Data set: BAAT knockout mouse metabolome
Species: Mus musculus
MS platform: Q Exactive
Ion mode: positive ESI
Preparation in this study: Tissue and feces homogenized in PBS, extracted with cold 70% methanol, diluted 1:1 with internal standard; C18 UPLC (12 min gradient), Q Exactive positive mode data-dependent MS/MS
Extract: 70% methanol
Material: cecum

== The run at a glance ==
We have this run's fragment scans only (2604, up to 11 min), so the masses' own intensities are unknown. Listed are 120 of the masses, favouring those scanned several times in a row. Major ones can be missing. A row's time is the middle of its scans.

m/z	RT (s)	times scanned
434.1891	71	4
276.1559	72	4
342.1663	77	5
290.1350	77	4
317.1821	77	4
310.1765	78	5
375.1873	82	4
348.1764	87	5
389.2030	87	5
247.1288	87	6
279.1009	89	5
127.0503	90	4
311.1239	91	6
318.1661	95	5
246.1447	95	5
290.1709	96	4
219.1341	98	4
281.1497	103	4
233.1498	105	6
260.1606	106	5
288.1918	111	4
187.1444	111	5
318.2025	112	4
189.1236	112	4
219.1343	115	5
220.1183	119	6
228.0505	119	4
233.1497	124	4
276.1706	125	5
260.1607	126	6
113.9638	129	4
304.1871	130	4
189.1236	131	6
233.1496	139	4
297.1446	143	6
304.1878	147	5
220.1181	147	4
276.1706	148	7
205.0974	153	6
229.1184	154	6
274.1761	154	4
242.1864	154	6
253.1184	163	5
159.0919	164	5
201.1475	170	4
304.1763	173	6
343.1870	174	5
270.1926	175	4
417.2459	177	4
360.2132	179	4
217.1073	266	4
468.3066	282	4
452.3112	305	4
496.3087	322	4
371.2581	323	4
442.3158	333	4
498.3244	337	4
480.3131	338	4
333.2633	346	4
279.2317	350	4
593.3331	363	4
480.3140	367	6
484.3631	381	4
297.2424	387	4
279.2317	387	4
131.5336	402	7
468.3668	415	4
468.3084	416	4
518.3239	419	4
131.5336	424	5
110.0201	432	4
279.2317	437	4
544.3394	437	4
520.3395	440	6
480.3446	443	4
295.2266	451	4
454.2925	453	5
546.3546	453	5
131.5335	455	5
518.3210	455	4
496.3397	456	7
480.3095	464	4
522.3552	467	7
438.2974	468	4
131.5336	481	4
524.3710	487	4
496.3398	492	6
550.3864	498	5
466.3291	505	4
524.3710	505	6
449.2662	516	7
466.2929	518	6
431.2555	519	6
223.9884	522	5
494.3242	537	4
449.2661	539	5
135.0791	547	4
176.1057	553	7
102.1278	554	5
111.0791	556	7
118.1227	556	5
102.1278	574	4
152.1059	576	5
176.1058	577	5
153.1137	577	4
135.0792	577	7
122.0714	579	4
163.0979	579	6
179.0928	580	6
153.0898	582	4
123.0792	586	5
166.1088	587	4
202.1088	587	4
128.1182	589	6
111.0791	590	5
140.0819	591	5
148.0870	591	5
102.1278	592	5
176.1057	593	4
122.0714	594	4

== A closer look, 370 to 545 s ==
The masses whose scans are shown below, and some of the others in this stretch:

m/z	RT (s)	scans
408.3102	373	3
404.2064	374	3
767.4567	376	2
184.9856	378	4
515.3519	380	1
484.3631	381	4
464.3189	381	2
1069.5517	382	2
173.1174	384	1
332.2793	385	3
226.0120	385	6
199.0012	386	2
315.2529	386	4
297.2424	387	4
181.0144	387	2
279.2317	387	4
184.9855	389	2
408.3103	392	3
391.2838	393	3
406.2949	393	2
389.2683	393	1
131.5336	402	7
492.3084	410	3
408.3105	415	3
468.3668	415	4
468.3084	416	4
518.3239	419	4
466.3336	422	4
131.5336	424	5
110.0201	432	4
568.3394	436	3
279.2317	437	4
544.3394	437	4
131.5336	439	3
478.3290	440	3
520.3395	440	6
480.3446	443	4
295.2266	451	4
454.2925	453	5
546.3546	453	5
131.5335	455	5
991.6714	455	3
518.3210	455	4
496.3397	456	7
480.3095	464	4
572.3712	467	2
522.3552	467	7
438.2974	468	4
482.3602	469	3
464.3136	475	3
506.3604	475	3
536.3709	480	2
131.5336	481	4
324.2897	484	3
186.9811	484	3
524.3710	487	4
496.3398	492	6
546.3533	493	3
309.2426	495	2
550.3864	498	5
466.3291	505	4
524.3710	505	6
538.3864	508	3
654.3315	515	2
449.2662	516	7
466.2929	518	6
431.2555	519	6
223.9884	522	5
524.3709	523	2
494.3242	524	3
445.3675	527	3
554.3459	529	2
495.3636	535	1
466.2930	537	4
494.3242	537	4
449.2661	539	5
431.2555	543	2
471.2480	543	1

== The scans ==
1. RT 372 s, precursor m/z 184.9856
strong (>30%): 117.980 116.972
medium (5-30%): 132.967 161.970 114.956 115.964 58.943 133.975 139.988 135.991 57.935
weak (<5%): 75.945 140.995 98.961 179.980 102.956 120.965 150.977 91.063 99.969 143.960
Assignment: Reads as inorganic or metal-containing ion.

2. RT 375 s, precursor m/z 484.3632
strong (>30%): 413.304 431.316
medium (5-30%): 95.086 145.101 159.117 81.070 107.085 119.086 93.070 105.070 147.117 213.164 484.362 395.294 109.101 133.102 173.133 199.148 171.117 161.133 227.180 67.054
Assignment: Ion C27H50NO6+, likely [M+NH4]+ of C27H46O6; structure open. Likely class: Steroids and steroid derivatives.
Fragment ions:
  m/z 484.362 precursor
  m/z 431.316 C27H43O4+
  m/z 413.304 C27H41O3+
  m/z 395.294 C27H39O2+
  m/z 227.180 C17H23+
  m/z 213.164 C16H21+
  m/z 199.148 C15H19+
  m/z 173.133 C13H17+
  m/z 171.117 C13H15+
  m/z 161.133 C12H17+
  m/z 159.117 C12H15+
  m/z 147.117 C11H15+
  m/z 145.101 C11H13+
  m/z 133.102 C10H13+
  m/z 119.086 C9H11+
  m/z 109.101 C8H13+
  m/z 107.085 C8H11+
  m/z 105.070 C8H9+
  m/z 95.086 C7H11+
  m/z 93.070 C7H9+
  m/z 81.070 C6H9+
  m/z 67.054 C5H7+
Possible structures for C27H46O6 [M+NH4]+ (probability):
  16% CC(CCC(O)C(C)C(=O)O)C1CCC2C3C(O)CC4CC(O)CCC4(C)C3CC(O)C12C
  15% CC(CCCC(CO)C(=O)O)C1CCC2C3C(O)CC4CC(O)CCC4(C)C3CC(O)C12C
  9% CC(CC(O)CC(C)C1CCC2C3C(O)CC4CC(O)CCC4(C)C3CC(O)C12C)C(=O)O
  4% CC(CCCC(C)C1CCC2C3C(O)C(O)C4CC(O)CCC4(C)C3CC(O)C12C)C(=O)O
  3% CC(CCC(O)C(C)C1CCC2C3C(O)CC4CC(O)CCC4(C)C3CC(O)C12C)C(=O)O
  53% other

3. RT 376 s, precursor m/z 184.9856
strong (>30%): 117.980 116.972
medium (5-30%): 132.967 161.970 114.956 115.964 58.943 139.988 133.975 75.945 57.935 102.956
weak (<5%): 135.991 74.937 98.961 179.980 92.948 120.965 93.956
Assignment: Reads as inorganic or metal-containing ion.

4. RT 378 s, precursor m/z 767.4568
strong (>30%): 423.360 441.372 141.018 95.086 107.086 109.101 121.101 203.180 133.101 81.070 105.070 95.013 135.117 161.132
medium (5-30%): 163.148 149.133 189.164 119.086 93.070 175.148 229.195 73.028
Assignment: Composition C41H67O13+; not identified further. Likely class: Prenol lipids.
Fragment ions:
  m/z 441.372 C30H49O2+
  m/z 229.195 C17H25+
  m/z 203.180 C15H23+
  m/z 189.164 C14H21+
  m/z 175.148 C13H19+
  m/z 163.148 C12H19+
  m/z 161.132 C12H17+
  m/z 149.133 C11H17+
  m/z 141.018 C6H5O4+
  m/z 135.117 C10H15+
  m/z 133.101 C10H13+
  m/z 121.101 C9H13+
  m/z 119.086 C9H11+
  m/z 109.101 C8H13+
  m/z 107.086 C8H11+
  m/z 105.070 C8H9+
  m/z 95.086 C7H11+
  m/z 95.013 C5H3O2+
  m/z 93.070 C7H9+
  m/z 81.070 C6H9+
  m/z 73.028 C3H5O2+

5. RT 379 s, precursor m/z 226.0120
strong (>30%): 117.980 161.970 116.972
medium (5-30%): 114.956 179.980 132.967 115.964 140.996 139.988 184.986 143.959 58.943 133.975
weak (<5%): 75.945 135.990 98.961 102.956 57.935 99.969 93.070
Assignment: Reads as inorganic or metal-containing ion.

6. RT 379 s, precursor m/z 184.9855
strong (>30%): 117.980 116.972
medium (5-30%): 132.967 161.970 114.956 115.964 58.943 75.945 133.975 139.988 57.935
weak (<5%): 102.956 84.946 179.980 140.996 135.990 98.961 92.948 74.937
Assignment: Reads as inorganic or metal-containing ion.

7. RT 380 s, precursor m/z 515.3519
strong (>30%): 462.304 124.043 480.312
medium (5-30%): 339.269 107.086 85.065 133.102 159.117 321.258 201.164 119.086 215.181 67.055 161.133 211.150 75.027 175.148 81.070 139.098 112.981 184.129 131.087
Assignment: Ion C27H51N2O5S+, likely [M+NH4]+ of C27H47NO5S; structure open. Likely class: Steroids and steroid derivatives.
Fragment ions:
  m/z 462.304 C27H44NO3S+
  m/z 339.269 C24H35O+
  m/z 201.164 C15H21+
  m/z 175.148 C13H19+
  m/z 161.133 C12H17+
  m/z 159.117 C12H15+
  m/z 133.102 C10H13+
  m/z 124.043 C3H10NO2S+
  m/z 119.086 C9H11+
  m/z 112.981 C3HN2OS+
  m/z 107.086 C8H11+
  m/z 85.065 C5H9O+
  m/z 81.070 C6H9+
  m/z 75.027 C3H7S+
  m/z 67.055 C5H7+
Possible structures for C27H47NO5S [M+NH4]+ (probability):
  47% CC(CCC(=O)NCCS(C)(=O)=O)C1CCC2C3C(O)CC4CC(O)CCC4(C)C3CCC12C
  6% CC(CCC(=O)NCCS(C)(=O)=O)C1CCC2C3CCC4CC(O)CCC4(C)C3CC(O)C12C
  47% other

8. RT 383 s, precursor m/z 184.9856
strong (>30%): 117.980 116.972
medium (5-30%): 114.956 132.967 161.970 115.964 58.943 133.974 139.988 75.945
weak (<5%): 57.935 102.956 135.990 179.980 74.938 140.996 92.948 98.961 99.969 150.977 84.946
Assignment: Reads as inorganic or metal-containing ion.

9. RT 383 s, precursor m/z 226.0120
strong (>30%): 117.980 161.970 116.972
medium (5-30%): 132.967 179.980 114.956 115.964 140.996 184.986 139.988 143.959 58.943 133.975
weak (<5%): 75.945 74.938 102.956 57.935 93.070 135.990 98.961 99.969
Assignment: Reads as inorganic or metal-containing ion.

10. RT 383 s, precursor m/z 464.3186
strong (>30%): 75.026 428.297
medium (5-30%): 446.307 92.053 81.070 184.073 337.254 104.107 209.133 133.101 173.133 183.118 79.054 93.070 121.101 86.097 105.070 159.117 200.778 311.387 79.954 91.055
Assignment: Tentative composition C27H46NO3S+.
Fragment ions:
  m/z 446.307 C27H44NO2S+
  m/z 428.297 C27H42NOS+
  m/z 337.254 C24H33O+
  m/z 209.133 C16H17+
  m/z 173.133 C13H17+
  m/z 159.117 C12H15+
  m/z 133.101 C10H13+
  m/z 121.101 C9H13+
  m/z 105.070 C8H9+
  m/z 104.107 C5H14NO+
  m/z 93.070 C7H9+
  m/z 92.053 C3H10NS+
  m/z 91.055 C7H7+
  m/z 86.097 C5H12N+
  m/z 81.070 C6H9+
  m/z 79.054 C6H7+
  m/z 75.026 C3H7S+

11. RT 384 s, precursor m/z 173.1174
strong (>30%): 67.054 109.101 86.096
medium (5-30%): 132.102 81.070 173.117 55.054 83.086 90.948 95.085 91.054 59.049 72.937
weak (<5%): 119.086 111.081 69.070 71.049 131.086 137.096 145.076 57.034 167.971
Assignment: Losses from the precursor: CH2O2 + H2O to 109.101. By mass alone: 132.102 C6H14NO2+, 109.101 C8H13+, 95.085 C7H11+, 83.086 C6H11+, 81.070 C6H9+, 67.054 C5H7+, 59.049 C3H7O+, 55.054 C4H7+.

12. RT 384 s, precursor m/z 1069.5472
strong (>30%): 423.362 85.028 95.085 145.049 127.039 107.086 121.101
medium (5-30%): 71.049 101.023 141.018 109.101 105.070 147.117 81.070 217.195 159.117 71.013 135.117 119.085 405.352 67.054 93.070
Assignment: Tentative composition C52H90KN2O14S2+. Another ion of the same compound would help confirm this.
Fragment ions:
  m/z 423.362 C30H47O+
  m/z 217.195 C16H25+
  m/z 159.117 C12H15+
  m/z 147.117 C11H15+
  m/z 145.049 C6H9O4+
  m/z 141.018 C6H5O4+
  m/z 135.117 C10H15+
  m/z 127.039 C6H7O3+
  m/z 121.101 C9H13+
  m/z 119.085 C9H11+
  m/z 109.101 C8H13+
  m/z 107.086 C8H11+
  m/z 105.070 C8H9+
  m/z 101.023 C4H5O3+
  m/z 95.085 C7H11+
  m/z 93.070 C7H9+
  m/z 85.028 C4H5O2+
  m/z 81.070 C6H9+
  m/z 71.049 C4H7O+
  m/z 71.013 C3H3O2+
  m/z 67.054 C5H7+

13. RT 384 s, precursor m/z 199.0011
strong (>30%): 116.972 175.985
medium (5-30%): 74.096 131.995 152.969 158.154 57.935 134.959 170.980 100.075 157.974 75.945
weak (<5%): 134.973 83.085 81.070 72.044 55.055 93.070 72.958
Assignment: Reads as inorganic or metal-containing ion.

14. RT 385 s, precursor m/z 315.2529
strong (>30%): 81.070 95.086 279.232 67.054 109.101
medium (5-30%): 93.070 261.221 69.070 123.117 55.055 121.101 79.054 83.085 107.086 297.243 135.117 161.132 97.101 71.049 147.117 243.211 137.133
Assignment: A weak lead: FA 18:1;O2, C18H34O4, [M+H]+.
Fragment ions:
  m/z 297.243 C18H33O3+
  m/z 279.232 C18H31O2+
  m/z 261.221 C18H29O+
  m/z 243.211 C18H27+
  m/z 161.132 C12H17+
  m/z 147.117 C11H15+
  m/z 137.133 C10H17+
  m/z 135.117 C10H15+
  m/z 123.117 C9H15+
  m/z 121.101 C9H13+
  m/z 109.101 C8H13+
  m/z 107.086 C8H11+
  m/z 97.101 C7H13+
  m/z 95.086 C7H11+
  m/z 93.070 C7H9+
  m/z 83.085 C6H11+
  m/z 81.070 C6H9+
  m/z 79.054 C6H7+
  m/z 71.049 C4H7O+
  m/z 69.070 C5H9+
  m/z 67.054 C5H7+
  m/z 55.055 C4H7+

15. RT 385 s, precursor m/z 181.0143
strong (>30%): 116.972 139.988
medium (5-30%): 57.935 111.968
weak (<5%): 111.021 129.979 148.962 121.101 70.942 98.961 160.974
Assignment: Reads as inorganic or metal-containing ion.

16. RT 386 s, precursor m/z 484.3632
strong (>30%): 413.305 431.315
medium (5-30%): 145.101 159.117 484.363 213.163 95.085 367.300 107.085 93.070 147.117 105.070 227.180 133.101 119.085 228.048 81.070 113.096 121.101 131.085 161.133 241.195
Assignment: Ion C27H50NO6+, likely [M+NH4]+ of C27H46O6; structure open. Likely class: Steroids and steroid derivatives.
Fragment ions:
  m/z 484.363 precursor
  m/z 431.315 C27H43O4+
  m/z 413.305 C27H41O3+
  m/z 367.300 C26H39O+
  m/z 241.195 C18H25+
  m/z 227.180 C17H23+
  m/z 213.163 C16H21+
  m/z 161.133 C12H17+
  m/z 159.117 C12H15+
  m/z 147.117 C11H15+
  m/z 145.101 C11H13+
  m/z 133.101 C10H13+
  m/z 131.085 C10H11+
  m/z 121.101 C9H13+
  m/z 119.085 C9H11+
  m/z 113.096 C7H13O+
  m/z 107.085 C8H11+
  m/z 105.070 C8H9+
  m/z 95.085 C7H11+
  m/z 93.070 C7H9+
  m/z 81.070 C6H9+
Possible structures for C27H46O6 [M+NH4]+ (probability):
  16% CC(CCC(O)C(C)C(=O)O)C1CCC2C3C(O)CC4CC(O)CCC4(C)C3CC(O)C12C
  15% CC(CCCC(CO)C(=O)O)C1CCC2C3C(O)CC4CC(O)CCC4(C)C3CC(O)C12C
  9% CC(CC(O)CC(C)C1CCC2C3C(O)CC4CC(O)CCC4(C)C3CC(O)C12C)C(=O)O
  4% CC(CCCC(C)C1CCC2C3C(O)C(O)C4CC(O)CCC4(C)C3CC(O)C12C)C(=O)O
  3% CC(CCC(O)C(C)C1CCC2C3C(O)CC4CC(O)CCC4(C)C3CC(O)C12C)C(=O)O
  53% other

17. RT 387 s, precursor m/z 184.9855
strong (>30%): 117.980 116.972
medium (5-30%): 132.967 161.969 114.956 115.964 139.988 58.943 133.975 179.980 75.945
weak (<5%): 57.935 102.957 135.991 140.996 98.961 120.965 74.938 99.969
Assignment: Reads as inorganic or metal-containing ion.

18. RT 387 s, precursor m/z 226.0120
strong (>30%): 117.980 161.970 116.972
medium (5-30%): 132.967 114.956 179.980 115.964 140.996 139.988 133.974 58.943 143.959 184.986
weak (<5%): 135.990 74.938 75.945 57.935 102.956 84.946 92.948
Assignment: Reads as inorganic or metal-containing ion.

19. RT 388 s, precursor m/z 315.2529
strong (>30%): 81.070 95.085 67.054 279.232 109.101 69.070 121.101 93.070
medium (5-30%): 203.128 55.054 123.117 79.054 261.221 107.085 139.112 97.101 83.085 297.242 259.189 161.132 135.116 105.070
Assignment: A weak lead: FA 18:1;O2, C18H34O4, [M+H]+.
Fragment ions:
  m/z 297.242 C18H33O3+
  m/z 279.232 C18H31O2+
  m/z 261.221 C18H29O+
  m/z 203.128 C10H19O4+
  m/z 161.132 C12H17+
  m/z 139.112 C9H15O+
  m/z 135.116 C10H15+
  m/z 123.117 C9H15+
  m/z 121.101 C9H13+
  m/z 109.101 C8H13+
  m/z 107.085 C8H11+
  m/z 105.070 C8H9+
  m/z 97.101 C7H13+
  m/z 95.085 C7H11+
  m/z 93.070 C7H9+
  m/z 83.085 C6H11+
  m/z 81.070 C6H9+
  m/z 79.054 C6H7+
  m/z 69.070 C5H9+
  m/z 67.054 C5H7+
  m/z 55.054 C4H7+

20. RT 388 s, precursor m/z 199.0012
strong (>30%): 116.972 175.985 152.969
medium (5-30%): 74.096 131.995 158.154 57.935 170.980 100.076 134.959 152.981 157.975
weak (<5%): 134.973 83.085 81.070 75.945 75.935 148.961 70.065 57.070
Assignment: Reads as inorganic or metal-containing ion.

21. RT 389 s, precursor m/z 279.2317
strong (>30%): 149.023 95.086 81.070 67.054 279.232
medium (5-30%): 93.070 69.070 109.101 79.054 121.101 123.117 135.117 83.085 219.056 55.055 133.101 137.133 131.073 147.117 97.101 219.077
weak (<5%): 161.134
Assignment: Composition C18H31O2+; not identified further. Likely class: Fatty Acyls. Possibly formed in the source.
Fragment ions:
  m/z 279.232 precursor
  m/z 147.117 C11H15+
  m/z 137.133 C10H17+
  m/z 135.117 C10H15+
  m/z 133.101 C10H13+
  m/z 123.117 C9H15+
  m/z 121.101 C9H13+
  m/z 109.101 C8H13+
  m/z 97.101 C7H13+
  m/z 95.086 C7H11+
  m/z 93.070 C7H9+
  m/z 83.085 C6H11+
  m/z 81.070 C6H9+
  m/z 79.054 C6H7+
  m/z 69.070 C5H9+
  m/z 67.054 C5H7+
  m/z 55.055 C4H7+

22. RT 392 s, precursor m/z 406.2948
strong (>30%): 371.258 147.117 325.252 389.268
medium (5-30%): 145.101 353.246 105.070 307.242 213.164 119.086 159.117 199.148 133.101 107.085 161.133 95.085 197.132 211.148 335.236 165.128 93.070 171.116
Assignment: Level 3: related to the [M+NH4]+ ion of 12-Ketolithocholic acid, CC(CCC(=O)O)C1CCC2C3CCC4CC(O)CCC4(C)C3CC(=O)C12C, with -H2 (-2.0157 Da). That gives C24H36O4 ([M+NH4]+). The link is tentative.
Fragment ions:
  m/z 389.268 C24H37O4+
  m/z 371.258 C24H35O3+
  m/z 353.246 C24H33O2+
  m/z 335.236 C24H31O+
  m/z 307.242 C23H31+
  m/z 213.164 C16H21+
  m/z 211.148 C16H19+
  m/z 199.148 C15H19+
  m/z 197.132 C15H17+
  m/z 171.116 C13H15+
  m/z 161.133 C12H17+
  m/z 159.117 C12H15+
  m/z 147.117 C11H15+
  m/z 145.101 C11H13+
  m/z 133.101 C10H13+
  m/z 119.086 C9H11+
  m/z 107.085 C8H11+
  m/z 105.070 C8H9+
  m/z 95.085 C7H11+
  m/z 93.070 C7H9+

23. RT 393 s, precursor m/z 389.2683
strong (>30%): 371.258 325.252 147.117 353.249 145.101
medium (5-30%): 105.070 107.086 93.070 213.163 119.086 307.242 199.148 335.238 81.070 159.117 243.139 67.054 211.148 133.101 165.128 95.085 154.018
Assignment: Level 3: related to the [M+H]+ ion of Carda-5,20(22)-dienolide, 3,14-dihydroxy-, (3beta,9xi)-, CC12CCC(O)CC1=CCC1C2CCC2(C)C(C3=CC(=O)OC3)CCC12O, with +CH4 (+16.0313 Da). Likely C24H36O4, observed as [M+H]+. The link is tentative.
Fragment ions:
  m/z 371.258 C24H35O3+
  m/z 353.249 C24H33O2+
  m/z 335.238 C24H31O+
  m/z 325.252 C23H33O+
  m/z 307.242 C23H31+
  m/z 159.117 C12H15+
  m/z 147.117 C11H15+
  m/z 145.101 C11H13+
  m/z 133.101 C10H13+
  m/z 119.086 C9H11+
  m/z 107.086 C8H11+
  m/z 105.070 C8H9+
  m/z 95.085 C7H11+
  m/z 93.070 C7H9+
  m/z 81.070 C6H9+
  m/z 67.054 C5H7+

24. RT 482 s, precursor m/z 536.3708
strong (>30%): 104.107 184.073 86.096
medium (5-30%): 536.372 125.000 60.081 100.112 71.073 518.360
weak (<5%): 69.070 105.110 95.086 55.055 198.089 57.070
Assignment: LPC 19:1, C27H54NO7P, [M+H]+; lysophosphatidylcholine by its class-specific fragments.
Fragment ions:
  m/z 536.372 precursor
  m/z 518.360 C27H53NO6P+
  m/z 184.073 C5H15NO4P+
  m/z 125.000 C2H6O4P+
  m/z 104.107 C5H14NO+
  m/z 100.112 C6H14N+
  m/z 86.096 C5H12N+
  m/z 60.081 C3H10N+

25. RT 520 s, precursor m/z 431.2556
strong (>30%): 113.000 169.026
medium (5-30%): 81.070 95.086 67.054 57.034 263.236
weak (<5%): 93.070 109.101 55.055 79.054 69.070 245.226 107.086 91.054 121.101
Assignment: Composition C22H40O6P+; not identified further. Another ion of the same compound would help confirm this.
Fragment ions:
  m/z 263.236 C18H31O+
  m/z 169.026 C4H10O5P+
  m/z 113.000 CH6O4P+
  m/z 95.086 C7H11+
  m/z 81.070 C6H9+
  m/z 67.054 C5H7+
  m/z 57.034 C3H5O+

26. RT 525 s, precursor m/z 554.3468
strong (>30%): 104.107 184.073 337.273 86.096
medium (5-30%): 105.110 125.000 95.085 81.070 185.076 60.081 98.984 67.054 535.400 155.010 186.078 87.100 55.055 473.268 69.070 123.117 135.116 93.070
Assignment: Tentative composition C26H53NO9P+. Likely class: Glycerophospholipids.
Fragment ions:
  m/z 473.268 C24H42O7P+
  m/z 337.273 C21H37O3+
  m/z 184.073 C5H15NO4P+
  m/z 155.010 C3H8O5P+
  m/z 135.116 C10H15+
  m/z 125.000 C2H6O4P+
  m/z 123.117 C9H15+
  m/z 104.107 C5H14NO+
  m/z 98.984 H4O4P+
  m/z 95.085 C7H11+
  m/z 93.070 C7H9+
  m/z 86.096 C5H12N+
  m/z 81.070 C6H9+
  m/z 69.070 C5H9+
  m/z 67.054 C5H7+
  m/z 60.081 C3H10N+
  m/z 55.055 C4H7+

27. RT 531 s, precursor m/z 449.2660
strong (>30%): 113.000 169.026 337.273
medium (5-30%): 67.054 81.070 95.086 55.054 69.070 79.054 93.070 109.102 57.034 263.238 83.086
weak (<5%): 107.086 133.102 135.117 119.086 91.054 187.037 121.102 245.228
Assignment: Tentatively CCCCCC=CCC=CCCCCCCCC(=O)OCC(O)COP(=O)(O)OC or a related isomer (C22H41O7P, [M+H]+). Likely class: Glycerophospholipids.
Fragment ions:
  m/z 337.273 C21H37O3+
  m/z 169.026 C4H10O5P+
  m/z 135.117 C10H15+
  m/z 133.102 C10H13+
  m/z 119.086 C9H11+
  m/z 113.000 CH6O4P+
  m/z 109.102 C8H13+
  m/z 107.086 C8H11+
  m/z 95.086 C7H11+
  m/z 93.070 C7H9+
  m/z 83.086 C6H11+
  m/z 81.070 C6H9+
  m/z 79.054 C6H7+
  m/z 69.070 C5H9+
  m/z 67.054 C5H7+
  m/z 57.034 C3H5O+
  m/z 55.054 C4H7+

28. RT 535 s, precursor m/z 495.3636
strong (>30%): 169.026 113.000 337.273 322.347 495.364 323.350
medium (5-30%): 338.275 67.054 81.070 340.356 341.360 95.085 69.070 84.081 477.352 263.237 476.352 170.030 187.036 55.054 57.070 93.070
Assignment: Likely the lipid LPE O-20:1 (C25H52NO6P, [M+H]+). What was isolated is the M+1 isotope of that ion.

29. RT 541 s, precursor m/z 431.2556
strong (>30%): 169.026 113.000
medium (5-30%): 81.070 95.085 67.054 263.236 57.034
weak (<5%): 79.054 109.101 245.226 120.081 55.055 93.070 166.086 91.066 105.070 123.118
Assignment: Composition C22H40O6P+; not identified further. Another ion of the same compound would help confirm this.
Fragment ions:
  m/z 263.236 C18H31O+
  m/z 245.226 C18H29+
  m/z 169.026 C4H10O5P+
  m/z 113.000 CH6O4P+
  m/z 109.101 C8H13+
  m/z 95.085 C7H11+
  m/z 81.070 C6H9+
  m/z 79.054 C6H7+
  m/z 67.054 C5H7+
  m/z 57.034 C3H5O+

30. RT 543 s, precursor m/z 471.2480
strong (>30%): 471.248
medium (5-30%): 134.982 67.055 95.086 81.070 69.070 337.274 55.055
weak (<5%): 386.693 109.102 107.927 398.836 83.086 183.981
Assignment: This mass peaks at the same time as that of scan 27, and the two masses fit one molecule, C22H41O7P, as [M+H]+ there and [M+Na]+ here. That would make the ion C22H41NaO7P+.
Fragment ions:
  m/z 471.248 precursor
  m/z 337.274 C21H37O3+
  m/z 134.982 CH5NaO4P+
  m/z 109.102 C8H13+
  m/z 95.086 C7H11+
  m/z 83.086 C6H11+
  m/z 81.070 C6H9+
  m/z 69.070 C5H9+
  m/z 67.055 C5H7+
  m/z 55.055 C4H7+
Possible structures for C22H41O7P [M+Na]+ (probability):
  56% CCCCCC=CCC=CCCCCCCCC(=O)OCC(O)COP(=O)(O)OC
  4% CCCCCC=CCC=CCCCCCCCC(=O)OC(CO)COP(=O)(O)OC (in silico)
  40% other

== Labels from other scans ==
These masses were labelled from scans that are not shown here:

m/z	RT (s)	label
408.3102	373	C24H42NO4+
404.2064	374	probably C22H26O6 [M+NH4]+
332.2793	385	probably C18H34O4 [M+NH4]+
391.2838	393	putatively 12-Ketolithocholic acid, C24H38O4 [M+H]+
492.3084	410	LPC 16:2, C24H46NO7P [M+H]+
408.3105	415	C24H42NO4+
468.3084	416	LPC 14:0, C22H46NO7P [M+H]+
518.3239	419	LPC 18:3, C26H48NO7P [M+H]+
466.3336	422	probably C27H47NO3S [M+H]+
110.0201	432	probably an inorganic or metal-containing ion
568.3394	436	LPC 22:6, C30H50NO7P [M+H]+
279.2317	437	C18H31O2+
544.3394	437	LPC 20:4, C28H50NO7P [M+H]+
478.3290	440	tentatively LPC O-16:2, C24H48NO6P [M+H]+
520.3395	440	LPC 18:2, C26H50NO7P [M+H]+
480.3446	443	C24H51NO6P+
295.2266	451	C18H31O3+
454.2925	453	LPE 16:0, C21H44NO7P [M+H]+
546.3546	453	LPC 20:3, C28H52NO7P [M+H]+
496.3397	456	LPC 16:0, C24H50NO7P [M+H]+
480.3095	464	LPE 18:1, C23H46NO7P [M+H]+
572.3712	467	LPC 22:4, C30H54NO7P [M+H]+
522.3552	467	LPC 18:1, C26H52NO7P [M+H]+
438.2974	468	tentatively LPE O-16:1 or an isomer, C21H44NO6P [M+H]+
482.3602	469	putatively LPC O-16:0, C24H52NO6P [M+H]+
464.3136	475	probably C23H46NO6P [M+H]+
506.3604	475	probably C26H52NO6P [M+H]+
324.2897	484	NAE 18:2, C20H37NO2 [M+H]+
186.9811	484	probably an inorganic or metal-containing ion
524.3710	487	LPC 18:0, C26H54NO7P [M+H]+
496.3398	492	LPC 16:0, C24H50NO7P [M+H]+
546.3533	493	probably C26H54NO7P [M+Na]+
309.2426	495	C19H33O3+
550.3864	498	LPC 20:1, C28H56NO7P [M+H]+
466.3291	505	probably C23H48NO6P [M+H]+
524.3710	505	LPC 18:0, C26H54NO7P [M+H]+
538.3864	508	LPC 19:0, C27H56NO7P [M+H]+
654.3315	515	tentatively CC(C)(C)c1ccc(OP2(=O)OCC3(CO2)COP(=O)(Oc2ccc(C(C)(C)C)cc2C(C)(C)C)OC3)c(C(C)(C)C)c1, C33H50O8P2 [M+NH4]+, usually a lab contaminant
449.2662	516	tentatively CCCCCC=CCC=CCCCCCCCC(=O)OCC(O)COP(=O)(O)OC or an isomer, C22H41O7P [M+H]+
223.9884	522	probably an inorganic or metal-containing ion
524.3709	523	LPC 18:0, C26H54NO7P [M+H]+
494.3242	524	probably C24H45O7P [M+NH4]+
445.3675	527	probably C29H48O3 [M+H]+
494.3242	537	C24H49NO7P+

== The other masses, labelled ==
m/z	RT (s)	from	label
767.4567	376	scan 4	C41H67O13+
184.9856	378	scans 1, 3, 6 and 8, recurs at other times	probably an inorganic or metal-containing ion (perhaps background, or a peak's tail)
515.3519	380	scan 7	probably C27H47NO5S [M+NH4]+
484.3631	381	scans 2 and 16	probably C27H46O6 [M+NH4]+
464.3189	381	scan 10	tentatively C27H46NO3S+
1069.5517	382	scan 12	tentatively C52H90KN2O14S2+
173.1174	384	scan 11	unknown
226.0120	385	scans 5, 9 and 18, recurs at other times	probably an inorganic or metal-containing ion (perhaps background, or a peak's tail)
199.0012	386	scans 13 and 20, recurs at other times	probably an inorganic or metal-containing ion (perhaps background, or a peak's tail)
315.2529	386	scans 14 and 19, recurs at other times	tentatively FA 18:1;O2, C18H34O4 [M+H]+ (perhaps background, or a peak's tail)
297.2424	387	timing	probably [M+H-H2O]+ of the molecule that gives 332.2793 (C18H34O4)
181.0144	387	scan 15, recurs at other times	probably an inorganic or metal-containing ion (perhaps background, or a peak's tail)
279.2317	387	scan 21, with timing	probably [M+H-2H2O]+ of the molecule that gives 332.2793 (C18H34O4)
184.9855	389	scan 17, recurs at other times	probably an inorganic or metal-containing ion (perhaps background, or a peak's tail)
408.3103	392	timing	probably [M+NH4]+ of the molecule that gives 391.2838 (putatively 12-Ketolithocholic acid)
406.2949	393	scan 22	probably C24H36O4 [M+NH4]+
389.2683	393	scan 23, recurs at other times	probably C24H36O4 [M+H]+ (perhaps background, or a peak's tail)
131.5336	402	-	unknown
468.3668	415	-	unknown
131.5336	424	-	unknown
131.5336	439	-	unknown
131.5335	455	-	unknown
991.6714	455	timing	probably [2M+H]+ of the molecule that gives 496.3397 (LPC 16:0)
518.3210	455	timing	probably [M+Na]+ of the molecule that gives 496.3397 (LPC 16:0)
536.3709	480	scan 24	LPC 19:1, C27H54NO7P [M+H]+
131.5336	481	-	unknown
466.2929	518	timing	probably [M+NH4]+ of the molecule that gives 449.2662 (tentatively CCCCCC=CCC=CCCCCCCCC(=O)OCC(O)COP(=O)(O)OC or an isomer)
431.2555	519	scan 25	probably C22H40O6P+
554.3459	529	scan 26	tentatively C26H53NO9P+
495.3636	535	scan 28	perhaps an isotope peak of C25H53NO6P+
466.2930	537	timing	probably [M+NH4]+ of the molecule that gives 449.2661 (tentatively CCCCCC=CCC=CCCCCCCCC(=O)OCC(O)COP(=O)(O)OC or an isomer)
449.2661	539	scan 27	tentatively CCCCCC=CCC=CCCCCCCCC(=O)OCC(O)COP(=O)(O)OC or an isomer, C22H41O7P [M+H]+
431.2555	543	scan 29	probably C22H40O6P+
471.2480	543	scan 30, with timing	probably [M+Na]+ of the molecule that gives 449.2661 (tentatively CCCCCC=CCC=CCCCCCCCC(=O)OCC(O)COP(=O)(O)OC or an isomer)

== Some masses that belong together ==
- At 385 s, 3 masses probably come from one molecule, C18H34O4: 332.2793 [M+NH4]+, 297.2424 [M+H-H2O]+ and 279.2317 [M+H-2H2O]+.
- At 393 s, 2 masses probably come from one molecule, putatively 12-Ketolithocholic acid (C24H38O4): 391.2838 [M+H]+ and 408.3103 [M+NH4]+.
- At 456 s, 3 masses probably come from one molecule, LPC 16:0 (C24H50NO7P): 496.3397 [M+H]+, 518.3210 [M+Na]+ and 991.6714 [2M+H]+.
- At 516 s, 2 masses probably come from one molecule, tentatively CCCCCC=CCC=CCCCCCCCC(=O)OCC(O)COP(=O)(O)OC or an isomer (C22H41O7P): 449.2662 [M+H]+ and 466.2929 [M+NH4]+.
- At 539 s, 3 masses probably come from one molecule, tentatively CCCCCC=CCC=CCCCCCCCC(=O)OCC(O)COP(=O)(O)OC or an isomer (C22H41O7P): 449.2661 [M+H]+, 471.2480 [M+Na]+ and 466.2930 [M+NH4]+.